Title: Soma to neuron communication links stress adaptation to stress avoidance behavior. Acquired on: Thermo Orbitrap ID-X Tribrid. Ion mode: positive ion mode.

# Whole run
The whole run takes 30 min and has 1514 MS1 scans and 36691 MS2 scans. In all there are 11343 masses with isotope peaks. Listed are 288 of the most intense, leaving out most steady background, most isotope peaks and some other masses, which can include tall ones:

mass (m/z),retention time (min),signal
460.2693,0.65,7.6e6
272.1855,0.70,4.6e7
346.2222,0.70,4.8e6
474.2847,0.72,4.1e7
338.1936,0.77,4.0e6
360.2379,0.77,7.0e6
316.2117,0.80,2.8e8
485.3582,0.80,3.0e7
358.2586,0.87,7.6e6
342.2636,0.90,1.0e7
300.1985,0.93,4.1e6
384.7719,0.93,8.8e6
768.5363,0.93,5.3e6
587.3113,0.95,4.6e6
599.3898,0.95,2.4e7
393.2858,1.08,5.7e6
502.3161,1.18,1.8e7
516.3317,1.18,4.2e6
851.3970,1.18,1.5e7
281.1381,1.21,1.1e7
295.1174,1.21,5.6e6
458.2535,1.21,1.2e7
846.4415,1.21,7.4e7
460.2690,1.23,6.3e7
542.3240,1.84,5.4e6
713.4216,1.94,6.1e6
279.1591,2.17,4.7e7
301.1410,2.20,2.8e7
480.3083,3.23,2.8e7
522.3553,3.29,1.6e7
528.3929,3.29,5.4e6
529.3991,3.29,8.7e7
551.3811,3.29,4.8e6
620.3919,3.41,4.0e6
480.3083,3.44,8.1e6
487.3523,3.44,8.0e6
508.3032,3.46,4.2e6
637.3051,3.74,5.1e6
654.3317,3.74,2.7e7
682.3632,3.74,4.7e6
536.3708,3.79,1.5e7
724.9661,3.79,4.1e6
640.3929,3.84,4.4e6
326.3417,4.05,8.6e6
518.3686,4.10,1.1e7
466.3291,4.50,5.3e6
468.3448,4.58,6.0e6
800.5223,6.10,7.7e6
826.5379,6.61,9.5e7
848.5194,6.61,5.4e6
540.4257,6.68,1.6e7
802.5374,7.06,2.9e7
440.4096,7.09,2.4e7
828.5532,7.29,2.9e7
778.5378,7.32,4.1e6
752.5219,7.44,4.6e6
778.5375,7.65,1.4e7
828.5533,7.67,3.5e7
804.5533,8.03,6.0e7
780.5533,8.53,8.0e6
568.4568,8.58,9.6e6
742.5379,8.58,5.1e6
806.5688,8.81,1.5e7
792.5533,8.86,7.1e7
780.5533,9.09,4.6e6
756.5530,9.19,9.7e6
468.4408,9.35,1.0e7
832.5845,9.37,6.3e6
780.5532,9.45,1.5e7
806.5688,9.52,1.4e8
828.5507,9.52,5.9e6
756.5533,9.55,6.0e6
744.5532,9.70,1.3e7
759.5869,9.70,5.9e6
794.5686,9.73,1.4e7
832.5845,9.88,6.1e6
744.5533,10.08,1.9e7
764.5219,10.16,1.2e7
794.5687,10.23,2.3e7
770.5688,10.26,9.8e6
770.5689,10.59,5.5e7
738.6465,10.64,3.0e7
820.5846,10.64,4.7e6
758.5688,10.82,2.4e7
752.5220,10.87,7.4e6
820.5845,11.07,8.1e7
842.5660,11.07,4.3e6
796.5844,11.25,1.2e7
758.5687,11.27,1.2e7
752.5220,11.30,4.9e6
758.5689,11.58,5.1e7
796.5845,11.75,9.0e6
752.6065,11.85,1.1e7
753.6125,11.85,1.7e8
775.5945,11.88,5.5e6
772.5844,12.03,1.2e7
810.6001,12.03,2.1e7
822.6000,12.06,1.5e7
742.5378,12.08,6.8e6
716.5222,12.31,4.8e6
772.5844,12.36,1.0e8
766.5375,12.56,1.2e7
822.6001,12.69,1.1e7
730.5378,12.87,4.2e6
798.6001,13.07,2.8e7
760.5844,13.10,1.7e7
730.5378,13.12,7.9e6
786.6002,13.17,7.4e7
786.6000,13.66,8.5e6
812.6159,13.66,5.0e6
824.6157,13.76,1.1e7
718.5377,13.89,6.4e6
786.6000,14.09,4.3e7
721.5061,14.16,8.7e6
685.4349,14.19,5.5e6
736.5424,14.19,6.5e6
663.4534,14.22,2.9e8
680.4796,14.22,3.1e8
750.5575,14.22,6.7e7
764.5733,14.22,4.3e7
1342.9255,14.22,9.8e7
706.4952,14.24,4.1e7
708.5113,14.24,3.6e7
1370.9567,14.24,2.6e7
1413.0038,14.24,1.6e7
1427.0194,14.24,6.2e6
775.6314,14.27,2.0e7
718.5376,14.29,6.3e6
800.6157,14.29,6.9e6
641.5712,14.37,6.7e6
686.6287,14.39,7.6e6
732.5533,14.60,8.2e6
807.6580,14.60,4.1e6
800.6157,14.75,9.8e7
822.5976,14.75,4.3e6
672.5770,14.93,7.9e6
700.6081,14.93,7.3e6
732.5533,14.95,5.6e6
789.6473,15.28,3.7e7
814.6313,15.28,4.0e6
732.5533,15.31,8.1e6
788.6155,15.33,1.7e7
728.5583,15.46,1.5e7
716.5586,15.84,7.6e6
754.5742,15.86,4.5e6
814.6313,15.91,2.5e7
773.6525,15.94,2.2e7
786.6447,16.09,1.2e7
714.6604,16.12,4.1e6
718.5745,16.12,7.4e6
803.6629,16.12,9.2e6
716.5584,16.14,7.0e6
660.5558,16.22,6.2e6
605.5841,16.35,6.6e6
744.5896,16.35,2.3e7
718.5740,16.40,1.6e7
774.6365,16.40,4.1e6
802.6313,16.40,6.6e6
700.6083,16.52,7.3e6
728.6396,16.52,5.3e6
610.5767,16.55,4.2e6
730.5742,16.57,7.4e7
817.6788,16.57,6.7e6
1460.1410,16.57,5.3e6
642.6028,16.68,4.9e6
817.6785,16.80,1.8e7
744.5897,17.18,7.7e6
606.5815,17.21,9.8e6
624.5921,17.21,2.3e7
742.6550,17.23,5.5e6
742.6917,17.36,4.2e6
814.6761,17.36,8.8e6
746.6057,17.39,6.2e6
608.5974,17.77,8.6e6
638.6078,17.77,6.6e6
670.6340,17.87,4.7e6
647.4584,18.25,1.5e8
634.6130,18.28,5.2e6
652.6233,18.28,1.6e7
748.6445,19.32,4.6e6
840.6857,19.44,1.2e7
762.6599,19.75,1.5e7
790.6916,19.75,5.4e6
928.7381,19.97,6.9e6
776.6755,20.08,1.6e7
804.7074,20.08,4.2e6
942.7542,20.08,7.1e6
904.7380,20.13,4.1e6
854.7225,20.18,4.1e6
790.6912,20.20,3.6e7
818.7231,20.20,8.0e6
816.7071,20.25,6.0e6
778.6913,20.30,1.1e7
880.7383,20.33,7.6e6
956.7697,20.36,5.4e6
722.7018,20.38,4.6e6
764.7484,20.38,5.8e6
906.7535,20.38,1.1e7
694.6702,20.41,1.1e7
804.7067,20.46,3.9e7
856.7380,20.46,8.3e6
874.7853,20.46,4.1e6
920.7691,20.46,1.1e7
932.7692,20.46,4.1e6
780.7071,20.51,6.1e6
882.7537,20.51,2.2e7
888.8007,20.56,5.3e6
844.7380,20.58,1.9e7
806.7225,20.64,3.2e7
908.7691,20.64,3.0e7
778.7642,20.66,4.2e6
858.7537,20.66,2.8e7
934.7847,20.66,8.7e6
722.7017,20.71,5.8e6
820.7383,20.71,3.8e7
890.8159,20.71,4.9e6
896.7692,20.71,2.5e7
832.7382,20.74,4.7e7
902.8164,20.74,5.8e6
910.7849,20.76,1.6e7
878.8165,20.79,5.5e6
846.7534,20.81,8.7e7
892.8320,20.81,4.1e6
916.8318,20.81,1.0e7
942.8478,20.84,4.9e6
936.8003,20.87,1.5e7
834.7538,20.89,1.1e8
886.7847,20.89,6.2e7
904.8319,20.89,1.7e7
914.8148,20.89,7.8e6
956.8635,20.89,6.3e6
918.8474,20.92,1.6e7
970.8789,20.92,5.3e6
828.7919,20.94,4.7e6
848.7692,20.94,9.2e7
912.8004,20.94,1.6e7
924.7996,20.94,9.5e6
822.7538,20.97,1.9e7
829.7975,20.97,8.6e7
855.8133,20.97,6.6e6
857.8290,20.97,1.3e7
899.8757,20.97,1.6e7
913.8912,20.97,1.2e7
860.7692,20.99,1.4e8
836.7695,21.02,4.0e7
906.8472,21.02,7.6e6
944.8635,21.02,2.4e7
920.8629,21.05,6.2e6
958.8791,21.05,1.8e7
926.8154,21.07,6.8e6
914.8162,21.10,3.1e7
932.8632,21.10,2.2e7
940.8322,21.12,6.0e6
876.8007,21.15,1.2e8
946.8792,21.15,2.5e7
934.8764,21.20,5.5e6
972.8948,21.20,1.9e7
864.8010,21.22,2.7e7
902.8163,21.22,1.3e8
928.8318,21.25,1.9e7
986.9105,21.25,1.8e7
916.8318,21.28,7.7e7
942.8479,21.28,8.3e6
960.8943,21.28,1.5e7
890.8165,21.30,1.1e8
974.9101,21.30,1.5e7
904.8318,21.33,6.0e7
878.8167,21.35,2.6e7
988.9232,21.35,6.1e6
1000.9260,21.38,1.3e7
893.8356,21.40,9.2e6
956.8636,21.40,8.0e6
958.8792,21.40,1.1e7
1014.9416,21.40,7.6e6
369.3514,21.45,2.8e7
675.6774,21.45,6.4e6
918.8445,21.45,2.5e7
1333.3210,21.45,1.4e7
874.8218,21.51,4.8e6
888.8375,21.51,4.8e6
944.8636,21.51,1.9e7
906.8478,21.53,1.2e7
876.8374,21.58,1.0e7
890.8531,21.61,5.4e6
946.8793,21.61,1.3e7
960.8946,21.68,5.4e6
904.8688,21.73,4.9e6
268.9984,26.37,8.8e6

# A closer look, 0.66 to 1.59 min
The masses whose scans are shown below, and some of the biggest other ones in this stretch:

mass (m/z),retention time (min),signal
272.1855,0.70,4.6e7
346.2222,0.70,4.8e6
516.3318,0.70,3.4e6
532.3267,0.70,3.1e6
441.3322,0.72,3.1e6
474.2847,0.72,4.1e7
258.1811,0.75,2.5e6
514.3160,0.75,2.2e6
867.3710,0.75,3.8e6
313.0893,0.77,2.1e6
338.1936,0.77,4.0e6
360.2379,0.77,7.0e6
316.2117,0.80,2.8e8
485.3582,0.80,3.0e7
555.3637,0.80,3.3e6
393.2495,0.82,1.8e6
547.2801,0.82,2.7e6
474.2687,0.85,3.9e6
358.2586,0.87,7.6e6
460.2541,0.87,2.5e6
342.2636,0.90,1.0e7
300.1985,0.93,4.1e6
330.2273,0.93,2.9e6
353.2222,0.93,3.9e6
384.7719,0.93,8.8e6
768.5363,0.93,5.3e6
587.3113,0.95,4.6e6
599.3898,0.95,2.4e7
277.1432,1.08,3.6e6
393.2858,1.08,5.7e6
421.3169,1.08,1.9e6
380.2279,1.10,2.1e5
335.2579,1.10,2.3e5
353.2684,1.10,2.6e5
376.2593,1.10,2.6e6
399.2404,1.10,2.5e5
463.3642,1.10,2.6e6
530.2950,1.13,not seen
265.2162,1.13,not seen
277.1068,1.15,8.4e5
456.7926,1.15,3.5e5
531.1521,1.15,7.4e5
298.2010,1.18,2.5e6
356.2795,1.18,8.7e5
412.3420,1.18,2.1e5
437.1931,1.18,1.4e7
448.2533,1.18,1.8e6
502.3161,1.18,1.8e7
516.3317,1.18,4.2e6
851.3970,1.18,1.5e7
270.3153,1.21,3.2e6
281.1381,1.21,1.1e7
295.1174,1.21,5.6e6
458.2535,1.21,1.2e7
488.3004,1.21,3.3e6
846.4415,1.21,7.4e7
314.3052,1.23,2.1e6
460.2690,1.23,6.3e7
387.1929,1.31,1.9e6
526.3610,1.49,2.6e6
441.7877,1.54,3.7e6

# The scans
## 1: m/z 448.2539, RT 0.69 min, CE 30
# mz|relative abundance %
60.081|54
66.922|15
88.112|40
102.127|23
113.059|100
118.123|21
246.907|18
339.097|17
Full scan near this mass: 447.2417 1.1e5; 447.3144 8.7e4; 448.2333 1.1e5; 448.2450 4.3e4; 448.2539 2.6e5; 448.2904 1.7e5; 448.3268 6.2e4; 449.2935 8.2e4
Composition C21H38NO9+; not identified further. This ion alone may not settle the call. (p = 0.92).
Assigned peaks: 60.081 C3H10N+; 88.112 C5H14N+; 102.127 C6H16N+; 113.059 C6H9O2+; 118.123 C6H16NO+

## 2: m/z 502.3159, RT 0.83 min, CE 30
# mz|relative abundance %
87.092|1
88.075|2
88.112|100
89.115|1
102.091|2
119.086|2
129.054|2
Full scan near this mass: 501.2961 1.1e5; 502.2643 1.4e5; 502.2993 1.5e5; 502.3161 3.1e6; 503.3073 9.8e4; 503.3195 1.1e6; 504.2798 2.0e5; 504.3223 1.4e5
Formula only (level 4): ion C29H44NO6+; adduct uncertain.

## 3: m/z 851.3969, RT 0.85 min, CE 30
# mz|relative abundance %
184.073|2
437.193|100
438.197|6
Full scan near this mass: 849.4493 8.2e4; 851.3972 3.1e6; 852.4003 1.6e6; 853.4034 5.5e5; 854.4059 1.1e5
Ion formula probably C48H60NaO12+. (p = 0.73).
Assigned peaks: 437.193 C24H30NaO6+

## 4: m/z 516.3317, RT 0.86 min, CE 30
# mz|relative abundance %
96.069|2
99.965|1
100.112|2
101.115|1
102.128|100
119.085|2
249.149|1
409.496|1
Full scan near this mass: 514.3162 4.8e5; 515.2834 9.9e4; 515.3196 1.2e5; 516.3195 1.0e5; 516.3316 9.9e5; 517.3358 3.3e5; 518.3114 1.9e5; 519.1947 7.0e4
By mass alone: 102.128 C6H16N+. Candidate ion formulas, none certain: C30H46NO6+, score 0.73. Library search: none.

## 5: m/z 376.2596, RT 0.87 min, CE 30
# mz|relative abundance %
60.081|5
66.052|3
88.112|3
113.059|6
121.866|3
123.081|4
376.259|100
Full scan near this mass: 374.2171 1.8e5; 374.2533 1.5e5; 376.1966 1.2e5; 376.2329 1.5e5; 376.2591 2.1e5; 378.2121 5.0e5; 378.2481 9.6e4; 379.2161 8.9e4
C21H34N3O3+; most likely C21H33N3O3 as [M+H]+. No structure assigned. A better scan would help confirm this. (p = 0.83) The spectrum may be mixed.
Candidates for C21H33N3O3 [M+H]+, with the chance of each: 43% CC(C)(C)C(=O)Nc1cc(NC(=O)C(C)(C)C)cc(NC(=O)C(C)(C)C)c1; 4% CC(C)(C)C(=O)Nc1cccc(NC(=O)C(C)(C)C)c1NC(=O)C(C)(C)C; 3% N-[3,5-bis(2-methylbutanoylamino)phenyl]-2-methylbutanamide, CCC(C)C(=O)Nc1cc(NC(=O)C(C)CC)cc(NC(=O)C(C)CC)c1; 50% other
Assigned peaks: 60.081 C3H10N+; 88.112 C5H14N+; 113.059 C6H9O2+; 123.081 C8H11O+; 376.259 C21H34N3O3+ (precursor)

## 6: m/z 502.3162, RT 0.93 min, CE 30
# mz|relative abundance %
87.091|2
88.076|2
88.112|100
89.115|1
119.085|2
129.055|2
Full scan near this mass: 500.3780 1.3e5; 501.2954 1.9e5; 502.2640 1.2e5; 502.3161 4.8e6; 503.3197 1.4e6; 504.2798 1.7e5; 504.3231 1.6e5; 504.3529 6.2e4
Level 4: C29H44NO6+.

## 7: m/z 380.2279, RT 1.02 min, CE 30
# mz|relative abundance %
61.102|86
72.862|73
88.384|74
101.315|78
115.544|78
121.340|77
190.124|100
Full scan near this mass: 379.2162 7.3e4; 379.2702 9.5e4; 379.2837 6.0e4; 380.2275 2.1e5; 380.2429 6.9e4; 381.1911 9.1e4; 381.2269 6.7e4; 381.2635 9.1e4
Ion formula probably C17H34NO8+. This ion alone may not settle the call. Much of the strong signal is not assigned to this ion.

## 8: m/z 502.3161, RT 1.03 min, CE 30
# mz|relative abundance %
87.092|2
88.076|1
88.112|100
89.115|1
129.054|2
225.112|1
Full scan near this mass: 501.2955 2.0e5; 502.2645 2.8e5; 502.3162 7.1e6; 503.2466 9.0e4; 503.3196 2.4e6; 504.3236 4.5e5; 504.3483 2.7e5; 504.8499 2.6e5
Level 4: C29H44NO6+.

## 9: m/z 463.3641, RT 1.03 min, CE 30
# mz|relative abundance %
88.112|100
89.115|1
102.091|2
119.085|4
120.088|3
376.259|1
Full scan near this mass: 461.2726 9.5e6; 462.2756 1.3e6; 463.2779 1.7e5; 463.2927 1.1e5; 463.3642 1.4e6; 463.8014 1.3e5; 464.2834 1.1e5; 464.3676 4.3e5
Candidate ion formulas, none certain: C26H47N4O3+, score 0.87. If right, neutral C26H46N4O3, [M+H]+. If C26H47N4O3+: fragments: 119.085 C9H11+, 88.112 C5H14N+. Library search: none.

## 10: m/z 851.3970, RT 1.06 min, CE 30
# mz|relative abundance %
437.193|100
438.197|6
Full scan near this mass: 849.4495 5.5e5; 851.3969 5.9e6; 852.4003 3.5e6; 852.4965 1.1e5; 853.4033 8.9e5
Ion formula probably C48H60NaO12+. (p = 0.62).
Assigned peaks: 437.193 C24H30NaO6+

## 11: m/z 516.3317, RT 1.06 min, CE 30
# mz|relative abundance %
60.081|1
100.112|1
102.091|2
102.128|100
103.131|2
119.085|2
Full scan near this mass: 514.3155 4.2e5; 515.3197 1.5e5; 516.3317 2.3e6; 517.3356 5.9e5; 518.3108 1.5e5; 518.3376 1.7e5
Level 4: C30H46NO6+.
Assigned peaks: 102.128 C6H16N+

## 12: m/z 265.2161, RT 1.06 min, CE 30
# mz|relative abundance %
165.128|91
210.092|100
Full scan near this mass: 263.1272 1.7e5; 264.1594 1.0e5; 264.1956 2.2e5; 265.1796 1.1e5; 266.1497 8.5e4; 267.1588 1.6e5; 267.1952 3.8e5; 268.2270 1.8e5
Ion formula probably C17H29O2+. A better scan would help confirm this.

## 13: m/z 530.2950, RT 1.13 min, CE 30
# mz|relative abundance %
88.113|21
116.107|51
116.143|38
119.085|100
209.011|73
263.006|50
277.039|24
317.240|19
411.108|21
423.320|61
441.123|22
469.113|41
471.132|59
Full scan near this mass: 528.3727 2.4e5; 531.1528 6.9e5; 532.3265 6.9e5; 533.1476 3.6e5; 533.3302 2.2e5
By mass alone: 119.085 C9H11+, 116.143 C7H18N+, 116.107 C6H14NO+. No formula scored well. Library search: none.

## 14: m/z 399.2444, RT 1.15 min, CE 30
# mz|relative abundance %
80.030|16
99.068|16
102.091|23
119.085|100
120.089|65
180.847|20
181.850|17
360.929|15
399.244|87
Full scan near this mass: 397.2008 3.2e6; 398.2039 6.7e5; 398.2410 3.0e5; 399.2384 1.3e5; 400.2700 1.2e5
By mass alone: 119.085 C9H11+, 102.091 C5H12NO+. No formula scored well. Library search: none.

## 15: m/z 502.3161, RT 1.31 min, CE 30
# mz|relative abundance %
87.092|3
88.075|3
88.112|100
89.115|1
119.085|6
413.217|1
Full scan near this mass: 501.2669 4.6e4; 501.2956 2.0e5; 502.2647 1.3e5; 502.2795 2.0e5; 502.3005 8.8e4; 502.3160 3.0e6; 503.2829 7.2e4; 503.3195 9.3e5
By mass alone: 119.085 C9H11+, 88.112 C5H14N+. Candidate ion formulas, none certain: C29H44NO6+, score 0.89. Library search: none.

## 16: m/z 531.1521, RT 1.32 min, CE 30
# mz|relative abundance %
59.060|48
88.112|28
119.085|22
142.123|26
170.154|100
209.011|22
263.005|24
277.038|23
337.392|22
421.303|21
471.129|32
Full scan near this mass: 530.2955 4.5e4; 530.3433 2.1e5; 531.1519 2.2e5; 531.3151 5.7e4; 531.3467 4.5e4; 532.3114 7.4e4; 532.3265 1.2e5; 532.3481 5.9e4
By mass alone: 170.154 C10H20NO+, 142.123 C8H16NO+, 119.085 C9H11+, 88.112 C5H14N+, 59.060 C2H7N2+. No formula scored well. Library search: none.

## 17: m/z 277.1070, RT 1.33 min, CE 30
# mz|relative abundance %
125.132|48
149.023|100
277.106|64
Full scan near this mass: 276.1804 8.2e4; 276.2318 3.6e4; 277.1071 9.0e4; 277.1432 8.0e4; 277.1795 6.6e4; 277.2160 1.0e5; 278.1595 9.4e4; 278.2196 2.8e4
Composition C15H17O5+; not identified further. A better scan would help confirm this. (p = 0.97) The spectrum may be mixed.
Assigned peaks: 149.023 C8H5O3+ (C7H12O2 lost); 277.106 C15H17O5+ (precursor)

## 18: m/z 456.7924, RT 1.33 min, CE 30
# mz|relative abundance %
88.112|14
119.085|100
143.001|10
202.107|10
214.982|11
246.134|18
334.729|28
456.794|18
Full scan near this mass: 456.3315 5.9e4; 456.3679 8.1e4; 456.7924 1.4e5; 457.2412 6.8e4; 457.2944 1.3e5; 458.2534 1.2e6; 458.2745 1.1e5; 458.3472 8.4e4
By mass alone: 119.085 C9H11+, 88.112 C5H14N+. No formula scored well. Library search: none. The spectrum may be mixed.

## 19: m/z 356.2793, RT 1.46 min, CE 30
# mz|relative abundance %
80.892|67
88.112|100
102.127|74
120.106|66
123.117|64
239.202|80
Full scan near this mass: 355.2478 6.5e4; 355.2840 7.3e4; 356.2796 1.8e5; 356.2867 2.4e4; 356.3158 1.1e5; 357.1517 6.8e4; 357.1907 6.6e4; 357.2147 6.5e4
Ion formula probably C20H38NO4+. (p = 0.82) The spectrum may be mixed.
Assigned peaks: 88.112 C5H14N+; 102.127 C6H16N+; 123.117 C9H15+

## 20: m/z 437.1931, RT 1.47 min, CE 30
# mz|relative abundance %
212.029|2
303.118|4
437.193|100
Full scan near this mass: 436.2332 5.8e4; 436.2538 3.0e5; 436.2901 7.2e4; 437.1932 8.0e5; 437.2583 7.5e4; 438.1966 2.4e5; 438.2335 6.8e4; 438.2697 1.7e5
This mass peaks at the same time as that of scan 3, whose fragments include this mass, so it may be a piece formed before the scan. Going by this scan only: Ion formula probably C24H30NaO6+. A better scan would help confirm this.

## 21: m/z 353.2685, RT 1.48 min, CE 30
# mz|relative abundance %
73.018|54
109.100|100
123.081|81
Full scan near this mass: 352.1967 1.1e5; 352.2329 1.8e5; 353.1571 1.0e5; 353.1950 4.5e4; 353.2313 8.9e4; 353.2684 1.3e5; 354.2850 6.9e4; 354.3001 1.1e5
Composition C21H37O4+; not identified further. This ion alone may not settle the call. (p = 0.92).
Assigned peaks: 109.100 C8H13+; 123.081 C8H11O+

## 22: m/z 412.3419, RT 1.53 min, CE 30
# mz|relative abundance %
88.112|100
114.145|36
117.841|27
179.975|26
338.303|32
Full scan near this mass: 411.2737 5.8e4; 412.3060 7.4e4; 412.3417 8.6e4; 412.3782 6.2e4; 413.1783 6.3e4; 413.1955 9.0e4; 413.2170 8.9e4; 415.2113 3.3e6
Composition C24H46NO4+; not identified further. The spectrum may be mixed.

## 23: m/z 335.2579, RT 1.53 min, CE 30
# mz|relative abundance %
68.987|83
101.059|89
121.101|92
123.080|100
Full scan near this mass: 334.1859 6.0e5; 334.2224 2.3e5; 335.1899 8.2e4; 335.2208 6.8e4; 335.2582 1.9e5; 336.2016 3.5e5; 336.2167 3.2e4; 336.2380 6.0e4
Ion formula probably C21H35O3+. (p = 0.72) The spectrum may be mixed.
Candidates for C21H34O3 [M+H]+, with the chance of each: 18% [dicyclohexyl(oxolan-2-yl)methyl] 2-methylprop-2-enoate, C=C(C)C(=O)OC(C1CCCCC1)(C1CCCCC1)C1CCCO1; 3% Plakortone B, CCC=CC(CC)CC(C)=CC1(CC)CC2(CC)OC(=O)CC2O1; 79% other
Assigned peaks: 101.059 C5H9O2+; 121.101 C9H13+; 123.080 C8H11O+

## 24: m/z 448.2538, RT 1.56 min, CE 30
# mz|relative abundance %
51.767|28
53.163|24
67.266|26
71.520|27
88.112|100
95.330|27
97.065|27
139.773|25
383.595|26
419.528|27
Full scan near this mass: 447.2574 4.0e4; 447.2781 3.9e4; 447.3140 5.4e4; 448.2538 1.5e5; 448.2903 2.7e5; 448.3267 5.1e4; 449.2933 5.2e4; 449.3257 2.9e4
Ion formula probably C21H38NO9+. This ion alone may not settle the call. Much of the strong signal is not assigned to this ion. The spectrum may be mixed.

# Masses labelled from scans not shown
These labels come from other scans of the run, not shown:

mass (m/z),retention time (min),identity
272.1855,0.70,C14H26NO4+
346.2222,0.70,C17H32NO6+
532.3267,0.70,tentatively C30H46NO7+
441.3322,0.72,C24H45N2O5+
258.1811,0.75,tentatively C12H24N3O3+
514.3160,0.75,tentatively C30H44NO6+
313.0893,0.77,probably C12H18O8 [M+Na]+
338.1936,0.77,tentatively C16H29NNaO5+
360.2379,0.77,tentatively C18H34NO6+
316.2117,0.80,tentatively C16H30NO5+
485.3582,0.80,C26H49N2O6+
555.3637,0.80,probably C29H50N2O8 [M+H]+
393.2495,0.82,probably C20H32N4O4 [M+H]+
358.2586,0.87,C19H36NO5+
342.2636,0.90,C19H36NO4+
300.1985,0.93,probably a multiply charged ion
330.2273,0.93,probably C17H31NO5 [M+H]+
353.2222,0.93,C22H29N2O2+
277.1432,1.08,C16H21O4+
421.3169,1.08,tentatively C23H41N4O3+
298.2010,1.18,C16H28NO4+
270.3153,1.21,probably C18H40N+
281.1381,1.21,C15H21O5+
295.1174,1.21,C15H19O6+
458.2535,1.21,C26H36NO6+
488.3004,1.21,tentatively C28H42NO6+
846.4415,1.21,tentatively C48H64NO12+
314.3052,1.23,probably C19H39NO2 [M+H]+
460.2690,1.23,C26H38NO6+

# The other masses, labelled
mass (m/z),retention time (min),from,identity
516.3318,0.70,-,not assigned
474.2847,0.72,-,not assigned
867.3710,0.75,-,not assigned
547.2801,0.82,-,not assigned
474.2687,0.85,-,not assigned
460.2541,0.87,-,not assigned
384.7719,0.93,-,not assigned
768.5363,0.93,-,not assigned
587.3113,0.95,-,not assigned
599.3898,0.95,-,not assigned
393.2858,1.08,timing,probably [M+NH4]+ of the molecule that gives 376.2593 (C21H33N3O3)
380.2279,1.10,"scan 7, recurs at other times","tentatively C17H34NO8+ (the spectrum may be mixed) (perhaps background, or a peak's tail)"
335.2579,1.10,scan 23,tentatively C21H35O3+ (the spectrum may be mixed)
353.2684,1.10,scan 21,probably C21H37O4+
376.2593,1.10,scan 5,probably C21H33N3O3 [M+H]+ (the spectrum may be mixed)
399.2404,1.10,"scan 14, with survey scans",probably an isotope peak of 398.2408
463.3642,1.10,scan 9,not assigned
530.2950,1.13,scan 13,not assigned
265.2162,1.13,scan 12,"tentatively C17H29O2+ (not in the survey scan, so doubtful)"
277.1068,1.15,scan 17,probably C15H17O5+ (the spectrum may be mixed)
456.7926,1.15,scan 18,not assigned
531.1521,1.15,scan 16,not assigned
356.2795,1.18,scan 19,tentatively C20H38NO4+ (the spectrum may be mixed)
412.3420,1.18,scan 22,probably C24H46NO4+ (the spectrum may be mixed)
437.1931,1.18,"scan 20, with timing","C24H30NaO6+, probably an in-source fragment of the molecule that gives 851.3970 (tentatively C48H60NaO12+)"
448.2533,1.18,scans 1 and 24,probably C21H38NO9+
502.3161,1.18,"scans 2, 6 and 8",C29H44NO6+
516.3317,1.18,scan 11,C30H46NO6+
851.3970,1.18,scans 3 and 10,tentatively C48H60NaO12+
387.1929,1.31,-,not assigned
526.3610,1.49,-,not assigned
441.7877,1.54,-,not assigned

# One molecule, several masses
- At 1.10 min, 2 masses probably come from one molecule, C21H33N3O3: 376.2593 [M+H]+ and 393.2858 [M+NH4]+.